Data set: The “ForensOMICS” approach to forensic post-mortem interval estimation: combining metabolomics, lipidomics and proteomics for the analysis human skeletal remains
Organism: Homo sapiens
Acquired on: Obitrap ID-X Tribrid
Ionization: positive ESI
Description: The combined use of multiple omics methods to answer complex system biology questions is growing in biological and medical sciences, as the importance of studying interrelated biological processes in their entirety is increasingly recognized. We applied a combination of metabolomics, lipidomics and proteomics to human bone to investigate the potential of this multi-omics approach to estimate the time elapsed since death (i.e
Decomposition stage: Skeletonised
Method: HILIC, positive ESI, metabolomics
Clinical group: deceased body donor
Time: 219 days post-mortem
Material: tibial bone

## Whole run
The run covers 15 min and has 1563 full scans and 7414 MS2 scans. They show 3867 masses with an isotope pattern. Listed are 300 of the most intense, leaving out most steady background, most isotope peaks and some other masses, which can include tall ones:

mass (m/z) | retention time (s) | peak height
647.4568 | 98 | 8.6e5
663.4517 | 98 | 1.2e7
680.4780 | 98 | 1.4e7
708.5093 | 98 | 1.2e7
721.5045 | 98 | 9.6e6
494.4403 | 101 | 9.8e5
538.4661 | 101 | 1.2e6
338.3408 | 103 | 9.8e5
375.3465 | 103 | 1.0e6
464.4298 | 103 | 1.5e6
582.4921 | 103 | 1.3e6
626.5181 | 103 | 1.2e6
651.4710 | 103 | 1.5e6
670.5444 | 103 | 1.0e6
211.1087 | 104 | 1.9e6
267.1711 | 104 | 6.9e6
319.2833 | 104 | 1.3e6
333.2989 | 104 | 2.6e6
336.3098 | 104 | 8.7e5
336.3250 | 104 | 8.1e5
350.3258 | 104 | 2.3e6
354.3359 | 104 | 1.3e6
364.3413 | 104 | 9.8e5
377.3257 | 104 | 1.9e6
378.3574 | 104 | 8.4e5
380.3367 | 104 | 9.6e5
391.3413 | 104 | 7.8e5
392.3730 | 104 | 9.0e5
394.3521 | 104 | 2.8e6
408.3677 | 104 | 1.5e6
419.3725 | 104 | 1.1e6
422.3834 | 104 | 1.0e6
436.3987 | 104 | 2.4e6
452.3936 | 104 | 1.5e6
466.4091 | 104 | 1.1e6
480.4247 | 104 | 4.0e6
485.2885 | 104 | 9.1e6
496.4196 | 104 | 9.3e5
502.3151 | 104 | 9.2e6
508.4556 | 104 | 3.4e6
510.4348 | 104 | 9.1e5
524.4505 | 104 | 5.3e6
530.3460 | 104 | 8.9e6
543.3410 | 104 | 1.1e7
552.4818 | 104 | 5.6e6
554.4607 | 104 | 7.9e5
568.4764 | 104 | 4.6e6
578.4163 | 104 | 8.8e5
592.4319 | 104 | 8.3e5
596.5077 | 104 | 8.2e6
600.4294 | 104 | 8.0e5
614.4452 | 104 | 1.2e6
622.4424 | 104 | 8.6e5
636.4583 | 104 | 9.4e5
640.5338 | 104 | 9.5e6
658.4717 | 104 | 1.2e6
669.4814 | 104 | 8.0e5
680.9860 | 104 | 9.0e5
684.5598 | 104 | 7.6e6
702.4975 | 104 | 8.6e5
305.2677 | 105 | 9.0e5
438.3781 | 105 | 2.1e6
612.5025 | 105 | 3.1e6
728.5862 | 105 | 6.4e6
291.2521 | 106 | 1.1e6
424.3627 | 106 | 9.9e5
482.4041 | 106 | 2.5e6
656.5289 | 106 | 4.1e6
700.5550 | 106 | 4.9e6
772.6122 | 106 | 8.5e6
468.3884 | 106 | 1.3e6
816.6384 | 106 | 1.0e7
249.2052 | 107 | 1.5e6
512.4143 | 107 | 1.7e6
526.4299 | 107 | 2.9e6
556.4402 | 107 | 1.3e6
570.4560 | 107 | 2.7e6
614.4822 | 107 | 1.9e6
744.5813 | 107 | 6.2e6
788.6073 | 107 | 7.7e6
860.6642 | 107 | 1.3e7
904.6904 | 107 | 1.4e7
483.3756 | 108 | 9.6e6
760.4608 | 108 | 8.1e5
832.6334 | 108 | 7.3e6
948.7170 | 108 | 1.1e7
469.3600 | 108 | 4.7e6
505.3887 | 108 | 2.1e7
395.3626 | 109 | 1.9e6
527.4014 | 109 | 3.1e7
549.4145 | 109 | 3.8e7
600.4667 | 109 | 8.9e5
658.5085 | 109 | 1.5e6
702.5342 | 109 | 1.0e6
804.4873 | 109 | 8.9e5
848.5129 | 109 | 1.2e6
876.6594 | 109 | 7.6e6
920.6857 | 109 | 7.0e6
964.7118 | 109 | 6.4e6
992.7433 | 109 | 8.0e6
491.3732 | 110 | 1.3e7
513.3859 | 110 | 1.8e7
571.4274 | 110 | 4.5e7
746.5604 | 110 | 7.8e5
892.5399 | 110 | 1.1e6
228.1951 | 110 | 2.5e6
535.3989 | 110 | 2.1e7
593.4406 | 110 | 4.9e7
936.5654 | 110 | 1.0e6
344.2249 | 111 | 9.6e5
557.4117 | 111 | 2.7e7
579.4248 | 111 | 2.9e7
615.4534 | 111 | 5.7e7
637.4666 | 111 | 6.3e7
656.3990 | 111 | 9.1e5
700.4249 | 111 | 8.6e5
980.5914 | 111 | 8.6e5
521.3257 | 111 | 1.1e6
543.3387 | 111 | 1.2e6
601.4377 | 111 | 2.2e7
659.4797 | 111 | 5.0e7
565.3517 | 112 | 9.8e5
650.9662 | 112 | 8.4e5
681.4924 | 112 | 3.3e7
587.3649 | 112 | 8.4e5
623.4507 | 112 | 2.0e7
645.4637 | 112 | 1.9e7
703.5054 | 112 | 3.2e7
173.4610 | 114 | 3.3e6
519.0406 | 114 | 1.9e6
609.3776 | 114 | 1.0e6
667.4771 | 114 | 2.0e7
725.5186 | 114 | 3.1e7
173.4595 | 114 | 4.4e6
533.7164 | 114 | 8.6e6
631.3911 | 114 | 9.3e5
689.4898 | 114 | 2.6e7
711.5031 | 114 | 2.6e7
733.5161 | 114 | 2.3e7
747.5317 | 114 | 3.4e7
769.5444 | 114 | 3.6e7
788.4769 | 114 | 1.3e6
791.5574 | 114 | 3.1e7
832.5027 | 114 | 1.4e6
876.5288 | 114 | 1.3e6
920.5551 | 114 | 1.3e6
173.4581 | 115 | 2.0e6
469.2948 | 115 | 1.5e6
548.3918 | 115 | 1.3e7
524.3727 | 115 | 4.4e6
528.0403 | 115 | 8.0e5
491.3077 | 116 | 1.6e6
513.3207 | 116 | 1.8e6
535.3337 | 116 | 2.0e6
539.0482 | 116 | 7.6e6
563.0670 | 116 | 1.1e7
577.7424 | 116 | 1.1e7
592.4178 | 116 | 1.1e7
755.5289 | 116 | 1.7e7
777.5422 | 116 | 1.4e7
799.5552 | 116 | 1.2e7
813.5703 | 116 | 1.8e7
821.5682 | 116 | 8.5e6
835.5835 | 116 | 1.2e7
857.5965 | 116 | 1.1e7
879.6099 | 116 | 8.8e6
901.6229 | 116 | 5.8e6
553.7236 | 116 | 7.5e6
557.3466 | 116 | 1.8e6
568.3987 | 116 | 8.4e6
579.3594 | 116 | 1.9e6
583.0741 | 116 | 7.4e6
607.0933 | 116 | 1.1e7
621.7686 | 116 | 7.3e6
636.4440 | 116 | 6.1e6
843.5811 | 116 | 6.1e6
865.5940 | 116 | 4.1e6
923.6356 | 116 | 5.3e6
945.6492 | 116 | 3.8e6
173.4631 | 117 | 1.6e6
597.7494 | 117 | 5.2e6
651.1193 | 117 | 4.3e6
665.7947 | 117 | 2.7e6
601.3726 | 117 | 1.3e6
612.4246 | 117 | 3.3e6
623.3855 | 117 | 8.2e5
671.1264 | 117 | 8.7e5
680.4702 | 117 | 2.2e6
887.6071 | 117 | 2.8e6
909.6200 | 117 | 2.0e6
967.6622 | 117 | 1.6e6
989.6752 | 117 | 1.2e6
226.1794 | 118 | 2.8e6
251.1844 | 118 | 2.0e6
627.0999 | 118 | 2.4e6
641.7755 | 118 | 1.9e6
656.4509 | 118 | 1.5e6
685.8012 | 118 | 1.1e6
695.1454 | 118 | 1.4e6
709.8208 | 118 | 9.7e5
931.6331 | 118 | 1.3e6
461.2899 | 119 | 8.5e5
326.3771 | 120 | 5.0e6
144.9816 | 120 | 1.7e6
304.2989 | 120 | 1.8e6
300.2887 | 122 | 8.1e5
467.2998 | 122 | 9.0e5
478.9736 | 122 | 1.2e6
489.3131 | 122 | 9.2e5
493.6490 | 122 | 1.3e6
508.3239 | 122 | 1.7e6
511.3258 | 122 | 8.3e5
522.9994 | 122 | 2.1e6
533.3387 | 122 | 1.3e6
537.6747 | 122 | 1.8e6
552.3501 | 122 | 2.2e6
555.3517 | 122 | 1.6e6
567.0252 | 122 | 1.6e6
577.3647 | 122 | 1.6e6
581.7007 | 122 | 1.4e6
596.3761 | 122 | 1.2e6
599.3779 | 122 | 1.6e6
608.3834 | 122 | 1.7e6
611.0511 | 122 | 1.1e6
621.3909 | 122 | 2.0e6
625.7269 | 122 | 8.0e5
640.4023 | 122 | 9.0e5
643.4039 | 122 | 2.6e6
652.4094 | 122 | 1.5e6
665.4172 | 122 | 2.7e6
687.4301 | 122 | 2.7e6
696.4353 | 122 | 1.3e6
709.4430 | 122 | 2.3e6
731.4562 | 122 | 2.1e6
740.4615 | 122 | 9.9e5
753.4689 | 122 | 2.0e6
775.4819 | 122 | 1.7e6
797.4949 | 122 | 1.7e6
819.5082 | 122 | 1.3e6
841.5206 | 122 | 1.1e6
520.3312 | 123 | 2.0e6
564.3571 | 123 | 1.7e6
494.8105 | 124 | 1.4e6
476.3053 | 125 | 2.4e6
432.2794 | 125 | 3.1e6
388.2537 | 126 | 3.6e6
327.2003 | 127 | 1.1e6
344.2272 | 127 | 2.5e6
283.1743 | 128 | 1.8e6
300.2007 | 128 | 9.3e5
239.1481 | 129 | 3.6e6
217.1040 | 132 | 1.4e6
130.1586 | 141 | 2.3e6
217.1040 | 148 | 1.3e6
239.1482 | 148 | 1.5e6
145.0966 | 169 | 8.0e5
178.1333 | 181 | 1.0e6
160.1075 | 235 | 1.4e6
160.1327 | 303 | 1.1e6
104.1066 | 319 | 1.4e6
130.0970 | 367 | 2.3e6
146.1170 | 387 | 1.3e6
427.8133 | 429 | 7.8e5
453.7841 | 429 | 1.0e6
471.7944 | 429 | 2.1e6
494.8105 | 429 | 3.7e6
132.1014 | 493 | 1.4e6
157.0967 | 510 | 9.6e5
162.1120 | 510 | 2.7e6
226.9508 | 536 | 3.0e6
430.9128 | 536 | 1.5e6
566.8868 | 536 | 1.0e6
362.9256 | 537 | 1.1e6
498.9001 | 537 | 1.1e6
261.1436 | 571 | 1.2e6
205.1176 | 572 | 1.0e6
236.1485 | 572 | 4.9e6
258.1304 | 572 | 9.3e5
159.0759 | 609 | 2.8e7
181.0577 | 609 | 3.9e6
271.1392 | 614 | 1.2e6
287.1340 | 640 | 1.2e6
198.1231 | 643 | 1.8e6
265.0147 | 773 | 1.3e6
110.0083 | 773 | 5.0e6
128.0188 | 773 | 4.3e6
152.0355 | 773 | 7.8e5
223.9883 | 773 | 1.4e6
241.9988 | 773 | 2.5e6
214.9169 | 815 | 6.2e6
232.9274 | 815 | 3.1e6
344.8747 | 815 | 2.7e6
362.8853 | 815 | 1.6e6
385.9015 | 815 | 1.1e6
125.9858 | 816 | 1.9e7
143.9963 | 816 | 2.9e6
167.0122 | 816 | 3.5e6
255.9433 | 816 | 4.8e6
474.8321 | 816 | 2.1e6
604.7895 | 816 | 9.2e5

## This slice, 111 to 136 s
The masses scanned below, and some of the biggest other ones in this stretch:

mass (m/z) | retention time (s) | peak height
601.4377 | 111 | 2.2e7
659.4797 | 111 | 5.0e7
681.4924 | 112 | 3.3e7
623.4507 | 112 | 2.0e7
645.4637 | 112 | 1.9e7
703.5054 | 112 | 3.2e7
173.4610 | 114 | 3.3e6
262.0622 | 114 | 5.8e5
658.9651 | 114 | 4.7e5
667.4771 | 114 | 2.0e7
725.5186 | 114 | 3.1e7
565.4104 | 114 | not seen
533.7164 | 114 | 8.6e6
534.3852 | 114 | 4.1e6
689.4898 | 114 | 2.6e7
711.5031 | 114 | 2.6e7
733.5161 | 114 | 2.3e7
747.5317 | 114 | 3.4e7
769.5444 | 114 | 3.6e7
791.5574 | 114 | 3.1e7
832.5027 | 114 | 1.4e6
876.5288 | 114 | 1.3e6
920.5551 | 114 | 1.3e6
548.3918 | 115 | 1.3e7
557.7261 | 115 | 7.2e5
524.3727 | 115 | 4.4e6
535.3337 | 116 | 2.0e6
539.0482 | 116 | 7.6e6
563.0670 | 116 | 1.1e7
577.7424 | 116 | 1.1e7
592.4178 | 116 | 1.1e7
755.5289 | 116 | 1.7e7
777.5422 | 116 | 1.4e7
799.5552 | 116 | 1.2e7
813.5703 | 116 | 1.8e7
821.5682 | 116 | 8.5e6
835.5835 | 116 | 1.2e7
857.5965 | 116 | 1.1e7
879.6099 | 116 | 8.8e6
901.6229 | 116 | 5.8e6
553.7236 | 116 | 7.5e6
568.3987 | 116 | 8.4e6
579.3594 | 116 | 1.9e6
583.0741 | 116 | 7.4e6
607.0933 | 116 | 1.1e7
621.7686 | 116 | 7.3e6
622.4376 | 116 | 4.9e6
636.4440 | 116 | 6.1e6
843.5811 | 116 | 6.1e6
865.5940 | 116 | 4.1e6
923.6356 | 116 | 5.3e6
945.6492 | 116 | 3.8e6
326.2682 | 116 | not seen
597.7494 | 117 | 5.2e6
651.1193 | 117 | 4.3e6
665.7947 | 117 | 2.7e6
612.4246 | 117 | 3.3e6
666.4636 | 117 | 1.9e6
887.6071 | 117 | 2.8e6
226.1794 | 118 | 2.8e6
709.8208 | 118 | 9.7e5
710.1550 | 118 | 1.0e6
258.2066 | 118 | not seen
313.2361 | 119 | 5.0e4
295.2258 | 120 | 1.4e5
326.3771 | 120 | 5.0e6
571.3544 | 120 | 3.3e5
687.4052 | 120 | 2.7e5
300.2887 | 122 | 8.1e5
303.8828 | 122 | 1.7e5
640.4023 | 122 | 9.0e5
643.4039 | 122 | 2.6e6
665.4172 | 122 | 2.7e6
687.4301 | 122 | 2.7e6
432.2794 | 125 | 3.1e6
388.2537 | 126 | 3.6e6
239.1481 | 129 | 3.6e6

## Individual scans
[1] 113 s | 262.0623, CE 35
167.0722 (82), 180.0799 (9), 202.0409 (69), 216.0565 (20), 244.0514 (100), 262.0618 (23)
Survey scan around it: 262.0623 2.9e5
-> [M+H]+ of C14H12ClNO2, probably 3-(4-chlorophenyl)-3-pyridin-2-ylpropanoic acid, O=C(O)CC(c1ccc(Cl)cc1)c1ccccn1. Class: Phenylpropanoic acids.
Possible structures for C14H12ClNO2 [M+H]+ (probability):
3-(4-chlorophenyl)-3-pyridin-2-ylpropanoic acid, O=C(O)CC(c1ccc(Cl)cc1)c1ccccn1 0.79
none of these 0.21
Peak formulas, by exact mass:
262.0618 C14H13ClNO2+ (precursor)
244.0514 C14H11ClNO+ (H2O lost)
216.0565 C13H11ClN+ (CH2O2 lost)
202.0409 C12H9ClN+ (C2H4O2 lost)
180.0799 C13H10N+ (CH3ClO2 lost)
167.0722 C12H9N+•

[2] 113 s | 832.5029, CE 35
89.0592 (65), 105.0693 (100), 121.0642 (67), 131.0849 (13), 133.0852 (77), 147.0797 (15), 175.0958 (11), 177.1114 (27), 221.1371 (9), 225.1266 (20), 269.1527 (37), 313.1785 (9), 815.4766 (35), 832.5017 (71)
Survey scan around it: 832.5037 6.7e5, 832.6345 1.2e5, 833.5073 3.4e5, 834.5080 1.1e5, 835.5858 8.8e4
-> C42H74NO15+; most likely C42H70O15 as [M+NH4]+. No structure assigned.
Peak formulas, by exact mass:
832.5017 C42H74NO15+ (precursor)
815.4766 C42H71O15+ (NH3 lost)
313.1785 C20H25O3+
269.1527 C18H21O2+
225.1266 C16H17O+
221.1371 C10H21O5+
177.1114 C8H17O4+
175.0958 C8H15O4+
147.0797 C10H11O+
133.0852 C6H13O3+
131.0849 C10H11+
121.0642 C8H9O+
105.0693 C8H9+
89.0592 C4H9O2+

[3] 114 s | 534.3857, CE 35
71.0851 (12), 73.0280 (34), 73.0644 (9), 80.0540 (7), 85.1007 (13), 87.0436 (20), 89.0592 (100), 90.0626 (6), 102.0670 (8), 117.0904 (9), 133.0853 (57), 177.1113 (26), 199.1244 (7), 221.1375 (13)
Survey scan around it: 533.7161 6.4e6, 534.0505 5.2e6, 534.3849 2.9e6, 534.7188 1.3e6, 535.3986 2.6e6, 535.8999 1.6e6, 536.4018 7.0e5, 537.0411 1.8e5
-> No formula scored well. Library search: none. The spectrum may be mixed.

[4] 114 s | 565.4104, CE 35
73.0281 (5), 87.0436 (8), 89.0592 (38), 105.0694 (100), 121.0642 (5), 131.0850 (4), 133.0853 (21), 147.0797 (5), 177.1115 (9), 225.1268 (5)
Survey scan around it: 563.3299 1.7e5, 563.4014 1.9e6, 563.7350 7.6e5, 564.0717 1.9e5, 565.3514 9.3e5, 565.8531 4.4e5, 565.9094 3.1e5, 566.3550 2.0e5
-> Reads as multiply charged ion. Another ion of the same compound would help confirm this.

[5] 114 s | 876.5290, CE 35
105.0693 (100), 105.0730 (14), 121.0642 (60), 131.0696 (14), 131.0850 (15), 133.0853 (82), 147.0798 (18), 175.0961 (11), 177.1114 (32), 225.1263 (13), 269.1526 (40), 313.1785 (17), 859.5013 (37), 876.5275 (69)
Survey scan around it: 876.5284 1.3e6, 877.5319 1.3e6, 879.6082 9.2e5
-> Ion formula probably C44H78NO16+.
Possible structures for C44H74O16 [M+NH4]+ (probability):
OCCOCCOCCOCCOCCOCCOCCOCCOCCOCCOCCOCCOCCOCCOCCOc1ccc(CCc2ccccc2)cc1 (in silico) 0.06
CC(c1ccccc1)c1ccc(OCCOCCOCCOCCOCCOCCOCCOCCOCCOCCOCCOCCOCCOCCOCCO)cc1 (in silico) 0.04
none of these 0.90
Peak formulas, by exact mass:
876.5275 C44H78NO16+ (precursor)
859.5013 C44H75O16+ (NH3 lost)
313.1785 C20H25O3+
269.1526 C18H21O2+
225.1263 C16H17O+
177.1114 C8H17O4+
175.0961 C8H15O4+
147.0798 C10H11O+
133.0853 C6H13O3+
131.0850 C10H11+
131.0696 C6H11O3+
121.0642 C8H9O+
105.0693 C8H9+

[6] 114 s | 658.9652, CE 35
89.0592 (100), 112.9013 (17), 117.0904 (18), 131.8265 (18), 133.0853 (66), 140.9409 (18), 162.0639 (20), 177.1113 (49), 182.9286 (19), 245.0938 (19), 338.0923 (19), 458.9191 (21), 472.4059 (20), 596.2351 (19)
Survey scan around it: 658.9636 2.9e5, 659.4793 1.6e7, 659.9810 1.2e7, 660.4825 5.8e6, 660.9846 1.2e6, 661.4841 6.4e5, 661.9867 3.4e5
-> No formula scored well. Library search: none. The spectrum may be mixed.

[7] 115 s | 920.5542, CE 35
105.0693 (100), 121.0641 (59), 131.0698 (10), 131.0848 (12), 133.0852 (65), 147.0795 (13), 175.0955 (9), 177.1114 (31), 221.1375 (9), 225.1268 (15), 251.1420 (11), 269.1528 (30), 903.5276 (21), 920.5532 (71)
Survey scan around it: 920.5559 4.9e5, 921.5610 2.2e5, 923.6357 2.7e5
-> Ion formula probably C46H82NO17+.
Peak formulas, by exact mass:
920.5532 C46H82NO17+ (precursor)
903.5276 C46H79O17+ (NH3 lost)
269.1528 C18H21O2+
251.1420 C18H19O+
225.1268 C16H17O+
221.1375 C10H21O5+
177.1114 C8H17O4+
175.0955 C8H15O4+
147.0795 C10H11O+
133.0852 C6H13O3+
131.0848 C10H11+
131.0698 C6H11O3+
121.0641 C8H9O+
105.0693 C8H9+

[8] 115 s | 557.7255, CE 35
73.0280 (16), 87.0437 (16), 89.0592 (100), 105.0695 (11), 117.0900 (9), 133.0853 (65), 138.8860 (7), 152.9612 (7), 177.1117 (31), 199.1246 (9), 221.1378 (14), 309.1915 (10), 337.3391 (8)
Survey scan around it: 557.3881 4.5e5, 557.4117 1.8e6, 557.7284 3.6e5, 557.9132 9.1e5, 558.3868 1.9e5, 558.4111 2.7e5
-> No formula scored well. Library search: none. The spectrum may be mixed.

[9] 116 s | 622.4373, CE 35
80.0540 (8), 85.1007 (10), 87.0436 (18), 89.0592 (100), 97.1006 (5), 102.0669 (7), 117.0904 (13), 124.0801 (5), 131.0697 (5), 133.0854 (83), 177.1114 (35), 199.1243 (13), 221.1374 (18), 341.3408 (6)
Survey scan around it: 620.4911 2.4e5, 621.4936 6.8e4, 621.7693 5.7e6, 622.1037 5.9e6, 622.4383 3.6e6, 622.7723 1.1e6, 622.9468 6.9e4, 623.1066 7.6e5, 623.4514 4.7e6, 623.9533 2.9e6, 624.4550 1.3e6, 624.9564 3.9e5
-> No formula scored well. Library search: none. The spectrum may be mixed.

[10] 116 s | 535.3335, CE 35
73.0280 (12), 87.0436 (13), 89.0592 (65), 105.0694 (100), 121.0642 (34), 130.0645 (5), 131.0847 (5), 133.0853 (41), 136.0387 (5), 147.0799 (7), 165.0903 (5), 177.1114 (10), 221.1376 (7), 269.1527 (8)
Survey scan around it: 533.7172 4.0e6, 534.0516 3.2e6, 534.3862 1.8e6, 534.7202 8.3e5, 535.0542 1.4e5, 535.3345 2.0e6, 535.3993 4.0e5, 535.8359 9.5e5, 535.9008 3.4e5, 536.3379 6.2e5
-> Reads as multiply charged ion. Another ion of the same compound would help confirm this. The spectrum may be mixed.

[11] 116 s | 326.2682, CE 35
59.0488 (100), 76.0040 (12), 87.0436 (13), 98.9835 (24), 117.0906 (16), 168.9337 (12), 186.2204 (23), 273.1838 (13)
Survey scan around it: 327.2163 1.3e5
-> Ion formula probably C19H36NO3+.
Peak formulas, by exact mass:
186.2204 C12H28N+
117.0906 C6H13O2+
87.0436 C4H7O2+
59.0488 C3H7O+

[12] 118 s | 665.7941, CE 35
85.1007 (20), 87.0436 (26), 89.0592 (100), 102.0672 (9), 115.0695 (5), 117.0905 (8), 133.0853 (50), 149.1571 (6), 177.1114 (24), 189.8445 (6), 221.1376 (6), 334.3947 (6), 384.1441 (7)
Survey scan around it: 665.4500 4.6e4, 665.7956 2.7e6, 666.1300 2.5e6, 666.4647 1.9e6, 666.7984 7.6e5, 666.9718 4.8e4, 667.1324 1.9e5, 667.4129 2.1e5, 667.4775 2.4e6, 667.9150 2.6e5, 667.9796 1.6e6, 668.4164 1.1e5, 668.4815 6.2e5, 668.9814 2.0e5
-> Reads as multiply charged ion. Another ion of the same compound would help confirm this.

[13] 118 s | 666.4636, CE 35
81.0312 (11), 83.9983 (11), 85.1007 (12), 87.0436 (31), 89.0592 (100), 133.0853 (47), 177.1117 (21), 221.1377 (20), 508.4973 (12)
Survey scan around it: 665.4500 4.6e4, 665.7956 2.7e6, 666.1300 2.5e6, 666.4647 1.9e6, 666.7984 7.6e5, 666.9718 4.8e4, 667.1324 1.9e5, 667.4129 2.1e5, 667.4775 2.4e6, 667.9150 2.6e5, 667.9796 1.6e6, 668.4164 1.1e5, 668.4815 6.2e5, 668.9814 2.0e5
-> No formula scored well. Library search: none. The spectrum may be mixed.

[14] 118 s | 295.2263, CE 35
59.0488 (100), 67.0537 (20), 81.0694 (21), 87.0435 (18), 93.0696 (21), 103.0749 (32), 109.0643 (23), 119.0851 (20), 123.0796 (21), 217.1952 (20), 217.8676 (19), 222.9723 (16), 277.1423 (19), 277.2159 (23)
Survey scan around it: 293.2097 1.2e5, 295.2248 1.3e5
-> Ion formula probably C18H31O3+. A better scan would help confirm this.
Peak formulas, by exact mass:
123.0796 C8H11O+
119.0851 C9H11+
109.0643 C7H9O+
103.0749 C5H11O2+
93.0696 C7H9+
87.0435 C4H7O2+
81.0694 C6H9+
67.0537 C5H7+
59.0488 C3H7O+

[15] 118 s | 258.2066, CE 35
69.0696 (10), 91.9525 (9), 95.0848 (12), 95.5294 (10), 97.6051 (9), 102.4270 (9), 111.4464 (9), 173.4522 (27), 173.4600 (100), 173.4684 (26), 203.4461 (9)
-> Ion formula probably C14H28NO3+. A better scan would help confirm this. Some main peaks are unassigned, so the spectrum may be mixed.

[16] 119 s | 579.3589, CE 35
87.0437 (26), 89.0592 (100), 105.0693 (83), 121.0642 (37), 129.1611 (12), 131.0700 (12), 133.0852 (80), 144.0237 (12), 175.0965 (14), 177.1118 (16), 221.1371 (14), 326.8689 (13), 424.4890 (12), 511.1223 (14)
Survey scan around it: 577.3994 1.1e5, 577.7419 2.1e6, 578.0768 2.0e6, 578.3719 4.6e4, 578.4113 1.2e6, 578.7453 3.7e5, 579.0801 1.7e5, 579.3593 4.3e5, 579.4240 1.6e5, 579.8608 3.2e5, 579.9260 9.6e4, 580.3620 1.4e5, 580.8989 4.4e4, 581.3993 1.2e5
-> Reads as multiply charged ion. Another ion of the same compound would help confirm this. The spectrum may be mixed.

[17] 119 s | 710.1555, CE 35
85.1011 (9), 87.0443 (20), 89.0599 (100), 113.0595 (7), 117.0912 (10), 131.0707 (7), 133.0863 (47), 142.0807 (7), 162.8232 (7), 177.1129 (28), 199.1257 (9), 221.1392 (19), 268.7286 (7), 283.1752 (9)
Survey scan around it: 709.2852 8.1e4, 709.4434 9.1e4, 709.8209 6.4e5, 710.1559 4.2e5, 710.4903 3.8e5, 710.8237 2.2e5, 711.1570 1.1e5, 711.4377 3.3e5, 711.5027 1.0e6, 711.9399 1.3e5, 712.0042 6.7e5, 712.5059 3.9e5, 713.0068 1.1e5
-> No formula scored well. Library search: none. The spectrum may be mixed.

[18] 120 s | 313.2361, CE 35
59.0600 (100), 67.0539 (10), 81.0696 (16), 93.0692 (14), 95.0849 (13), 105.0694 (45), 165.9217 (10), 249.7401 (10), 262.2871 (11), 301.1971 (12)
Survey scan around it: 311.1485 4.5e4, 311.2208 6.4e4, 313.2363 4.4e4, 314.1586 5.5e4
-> The ion is C18H33O4+. A better scan would help confirm this.

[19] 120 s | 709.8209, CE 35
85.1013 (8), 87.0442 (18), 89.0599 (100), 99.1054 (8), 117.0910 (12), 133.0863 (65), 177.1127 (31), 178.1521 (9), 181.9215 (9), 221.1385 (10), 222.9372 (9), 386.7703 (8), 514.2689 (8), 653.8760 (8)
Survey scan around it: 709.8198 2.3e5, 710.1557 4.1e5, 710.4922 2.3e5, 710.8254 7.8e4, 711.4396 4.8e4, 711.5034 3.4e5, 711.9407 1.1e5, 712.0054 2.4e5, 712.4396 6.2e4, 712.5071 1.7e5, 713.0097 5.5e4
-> Reads as multiply charged ion. Another ion of the same compound would help confirm this. The spectrum may be mixed.

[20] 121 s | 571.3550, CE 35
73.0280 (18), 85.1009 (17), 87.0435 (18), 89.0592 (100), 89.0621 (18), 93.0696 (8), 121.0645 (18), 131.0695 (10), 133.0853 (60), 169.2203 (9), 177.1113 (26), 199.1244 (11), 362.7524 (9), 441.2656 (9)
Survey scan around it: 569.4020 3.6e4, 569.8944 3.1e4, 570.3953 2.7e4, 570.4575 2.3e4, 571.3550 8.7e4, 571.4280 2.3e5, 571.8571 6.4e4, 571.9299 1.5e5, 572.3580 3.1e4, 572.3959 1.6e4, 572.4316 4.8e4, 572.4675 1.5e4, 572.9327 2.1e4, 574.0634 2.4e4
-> No formula scored well. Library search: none. The spectrum may be mixed.

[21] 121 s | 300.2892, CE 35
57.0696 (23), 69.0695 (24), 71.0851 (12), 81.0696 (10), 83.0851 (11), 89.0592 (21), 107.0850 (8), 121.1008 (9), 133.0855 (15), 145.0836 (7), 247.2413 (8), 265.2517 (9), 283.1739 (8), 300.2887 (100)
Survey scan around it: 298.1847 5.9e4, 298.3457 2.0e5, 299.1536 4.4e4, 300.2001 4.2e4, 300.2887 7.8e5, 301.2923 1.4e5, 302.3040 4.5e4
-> Ion formula probably C18H38NO2+.
Peak formulas, by exact mass:
300.2887 C18H38NO2+ (precursor)
265.2517 C18H33O+ (H2O + NH3 lost)
247.2413 C18H31+ (2 H2O + NH3 lost)
121.1008 C9H13+
107.0850 C8H11+
83.0851 C6H11+
81.0696 C6H9+
71.0851 C5H11+
69.0695 C5H9+
57.0696 C4H9+

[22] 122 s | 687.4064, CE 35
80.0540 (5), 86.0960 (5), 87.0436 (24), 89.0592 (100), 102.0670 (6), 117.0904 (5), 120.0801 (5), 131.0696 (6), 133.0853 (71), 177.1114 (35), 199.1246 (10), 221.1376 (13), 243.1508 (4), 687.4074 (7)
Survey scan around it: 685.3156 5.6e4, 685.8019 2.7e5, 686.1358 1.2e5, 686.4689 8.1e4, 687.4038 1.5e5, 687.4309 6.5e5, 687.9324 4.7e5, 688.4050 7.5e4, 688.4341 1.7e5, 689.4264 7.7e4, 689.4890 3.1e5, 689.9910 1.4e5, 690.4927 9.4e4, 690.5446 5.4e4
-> No formula scored well. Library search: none. The spectrum may be mixed.

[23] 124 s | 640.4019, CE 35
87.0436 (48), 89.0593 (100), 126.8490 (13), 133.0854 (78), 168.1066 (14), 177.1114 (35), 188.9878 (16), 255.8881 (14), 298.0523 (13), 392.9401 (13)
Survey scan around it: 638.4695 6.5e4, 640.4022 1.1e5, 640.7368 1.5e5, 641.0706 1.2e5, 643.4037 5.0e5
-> No formula scored well. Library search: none. The spectrum may be mixed.

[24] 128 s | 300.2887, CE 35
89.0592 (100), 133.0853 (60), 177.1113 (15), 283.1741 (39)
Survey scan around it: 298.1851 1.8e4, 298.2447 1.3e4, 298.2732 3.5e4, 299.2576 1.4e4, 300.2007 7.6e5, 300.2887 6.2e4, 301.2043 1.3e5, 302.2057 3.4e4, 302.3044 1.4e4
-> The ion is C18H38NO2+. Some main peaks are unassigned, so the spectrum may be mixed. The spectrum may be mixed.

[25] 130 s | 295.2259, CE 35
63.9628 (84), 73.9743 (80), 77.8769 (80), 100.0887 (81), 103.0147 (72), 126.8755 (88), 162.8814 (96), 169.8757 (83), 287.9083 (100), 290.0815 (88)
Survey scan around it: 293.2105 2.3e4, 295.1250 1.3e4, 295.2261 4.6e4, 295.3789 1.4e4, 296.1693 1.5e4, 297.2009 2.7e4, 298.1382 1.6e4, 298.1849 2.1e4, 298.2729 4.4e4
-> The ion is C18H31O3+. A better scan would help confirm this. Some main peaks are unassigned, so the spectrum may be mixed.

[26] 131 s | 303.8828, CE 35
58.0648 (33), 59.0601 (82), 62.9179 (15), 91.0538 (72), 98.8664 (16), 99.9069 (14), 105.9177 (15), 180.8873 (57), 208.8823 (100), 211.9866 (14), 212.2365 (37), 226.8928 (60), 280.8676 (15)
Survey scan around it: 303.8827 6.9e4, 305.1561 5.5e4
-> Reads as inorganic or metal-containing ion.

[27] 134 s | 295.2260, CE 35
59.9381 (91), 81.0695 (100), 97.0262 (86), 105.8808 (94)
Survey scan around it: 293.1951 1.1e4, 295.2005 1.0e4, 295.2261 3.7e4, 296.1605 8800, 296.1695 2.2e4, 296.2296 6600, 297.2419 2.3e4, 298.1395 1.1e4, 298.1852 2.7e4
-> Ion formula probably C18H31O3+. Some main peaks are unassigned, so the spectrum may be mixed.

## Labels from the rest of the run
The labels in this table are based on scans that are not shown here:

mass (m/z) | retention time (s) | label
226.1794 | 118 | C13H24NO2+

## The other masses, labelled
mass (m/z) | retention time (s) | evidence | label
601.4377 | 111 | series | likely an ethoxylated polymer, in a series with steps of C2H4O
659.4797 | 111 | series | likely an ethoxylated polymer, in a series with steps of C2H4O
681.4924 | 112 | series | likely an ethoxylated polymer, in a series with steps of C2H4O
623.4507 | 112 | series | likely an ethoxylated polymer, in a series with steps of C2H4O
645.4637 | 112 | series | likely an ethoxylated polymer, in a series with steps of C2H4O
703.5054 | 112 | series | likely an ethoxylated polymer, in a series with steps of C2H4O
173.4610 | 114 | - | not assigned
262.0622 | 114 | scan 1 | likely 3-(4-chlorophenyl)-3-pyridin-2-ylpropanoic acid, C14H12ClNO2 [M+H]+
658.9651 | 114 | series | likely an ethoxylated polymer, in a series with steps of C2H4O
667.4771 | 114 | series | likely an ethoxylated polymer, in a series with steps of C2H4O
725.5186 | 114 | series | likely an ethoxylated polymer, in a series with steps of C2H4O
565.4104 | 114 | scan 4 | probably a multiply charged ion (not in the survey scan, so doubtful)
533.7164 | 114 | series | likely an ethoxylated polymer, in a series with steps of C2H4O
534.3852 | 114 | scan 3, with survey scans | probably an isotope peak of 533.7164
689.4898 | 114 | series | likely an ethoxylated polymer, in a series with steps of C2H4O
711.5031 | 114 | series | likely an ethoxylated polymer, in a series with steps of C2H4O
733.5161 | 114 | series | likely an ethoxylated polymer, in a series with steps of C2H4O
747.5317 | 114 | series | likely an ethoxylated polymer, in a series with steps of C2H4O
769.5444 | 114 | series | likely an ethoxylated polymer, in a series with steps of C2H4O
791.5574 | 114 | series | likely an ethoxylated polymer, in a series with steps of C2H4O
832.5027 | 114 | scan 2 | probably C42H70O15 [M+NH4]+, in a PEG-type series, so probably a contaminant
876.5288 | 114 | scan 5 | tentatively C44H78NO16+, in a PEG-type series, so probably a contaminant
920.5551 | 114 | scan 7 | tentatively C46H82NO17+, in a PEG-type series, so probably a contaminant
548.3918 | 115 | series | likely an ethoxylated polymer, in a series with steps of C2H4O
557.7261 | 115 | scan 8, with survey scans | probably an isotope peak of 557.3890
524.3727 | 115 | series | likely an ethoxylated polymer, in a series with steps of C2H4O
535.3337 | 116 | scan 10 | probably a multiply charged ion, in a PEG-type series, so probably a contaminant
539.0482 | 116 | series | likely an ethoxylated polymer, in a series with steps of C2H4O
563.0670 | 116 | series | likely an ethoxylated polymer, in a series with steps of C2H4O
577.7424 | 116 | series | likely an ethoxylated polymer, in a series with steps of C2H4O
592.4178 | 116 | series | likely an ethoxylated polymer, in a series with steps of C2H4O
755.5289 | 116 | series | likely an ethoxylated polymer, in a series with steps of C2H4O
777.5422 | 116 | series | likely an ethoxylated polymer, in a series with steps of C2H4O
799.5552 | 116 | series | likely an ethoxylated polymer, in a series with steps of C2H4O
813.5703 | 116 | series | likely an ethoxylated polymer, in a series with steps of C2H4O
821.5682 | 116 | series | likely an ethoxylated polymer, in a series with steps of C2H4O
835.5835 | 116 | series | likely an ethoxylated polymer, in a series with steps of C2H4O
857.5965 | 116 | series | likely an ethoxylated polymer, in a series with steps of C2H4O
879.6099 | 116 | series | likely an ethoxylated polymer, in a series with steps of C2H4O
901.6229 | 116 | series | likely an ethoxylated polymer, in a series with steps of C2H4O
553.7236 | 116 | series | likely an ethoxylated polymer, in a series with steps of C2H4O
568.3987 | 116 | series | likely an ethoxylated polymer, in a series with steps of C2H4O
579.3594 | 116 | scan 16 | probably a multiply charged ion, in a PEG-type series, so probably a contaminant
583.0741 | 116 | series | likely an ethoxylated polymer, in a series with steps of C2H4O
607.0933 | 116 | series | likely an ethoxylated polymer, in a series with steps of C2H4O
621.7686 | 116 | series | likely an ethoxylated polymer, in a series with steps of C2H4O
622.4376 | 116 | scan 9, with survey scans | probably an isotope peak of 621.7686
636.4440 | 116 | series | likely an ethoxylated polymer, in a series with steps of C2H4O
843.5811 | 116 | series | likely an ethoxylated polymer, in a series with steps of C2H4O
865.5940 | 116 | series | likely an ethoxylated polymer, in a series with steps of C2H4O
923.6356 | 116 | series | likely an ethoxylated polymer, in a series with steps of C2H4O
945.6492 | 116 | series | likely an ethoxylated polymer, in a series with steps of C2H4O
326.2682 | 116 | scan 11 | tentatively C19H36NO3+ (not in the survey scan, so doubtful)
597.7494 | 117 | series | likely an ethoxylated polymer, in a series with steps of C2H4O
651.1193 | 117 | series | likely an ethoxylated polymer, in a series with steps of C2H4O
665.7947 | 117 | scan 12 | probably a multiply charged ion, in a PEG-type series, so probably a contaminant
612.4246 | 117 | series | likely an ethoxylated polymer, in a series with steps of C2H4O
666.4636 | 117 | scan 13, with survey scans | probably an isotope peak of 665.7947
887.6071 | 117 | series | likely an ethoxylated polymer, in a series with steps of C2H4O
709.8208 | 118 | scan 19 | probably a multiply charged ion, in a PEG-type series, so probably a contaminant
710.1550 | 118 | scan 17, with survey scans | probably an isotope peak of 709.8208
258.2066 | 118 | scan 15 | tentatively C14H28NO3+ (the spectrum may be mixed) (not in the survey scan, so doubtful)
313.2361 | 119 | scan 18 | probably C18H33O4+
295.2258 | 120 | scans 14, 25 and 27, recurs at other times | tentatively C18H31O3+ (perhaps background, or a peak's tail)
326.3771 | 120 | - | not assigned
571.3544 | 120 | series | likely an ethoxylated polymer, in a series with steps of C2H4O
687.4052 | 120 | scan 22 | not assigned
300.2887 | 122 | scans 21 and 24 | tentatively C18H38NO2+
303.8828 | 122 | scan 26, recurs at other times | probably an inorganic or metal-containing ion (perhaps background, or a peak's tail)
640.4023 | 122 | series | likely an ethoxylated polymer, in a series with steps of C2H4O
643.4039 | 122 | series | likely an ethoxylated polymer, in a series with steps of C2H4O
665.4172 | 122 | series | likely an ethoxylated polymer, in a series with steps of C2H4O
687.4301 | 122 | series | likely an ethoxylated polymer, in a series with steps of C2H4O
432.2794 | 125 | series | likely an ethoxylated polymer, in a series with steps of C2H4O
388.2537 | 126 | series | likely an ethoxylated polymer, in a series with steps of C2H4O
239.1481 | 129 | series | likely an ethoxylated polymer, in a series with steps of C2H4O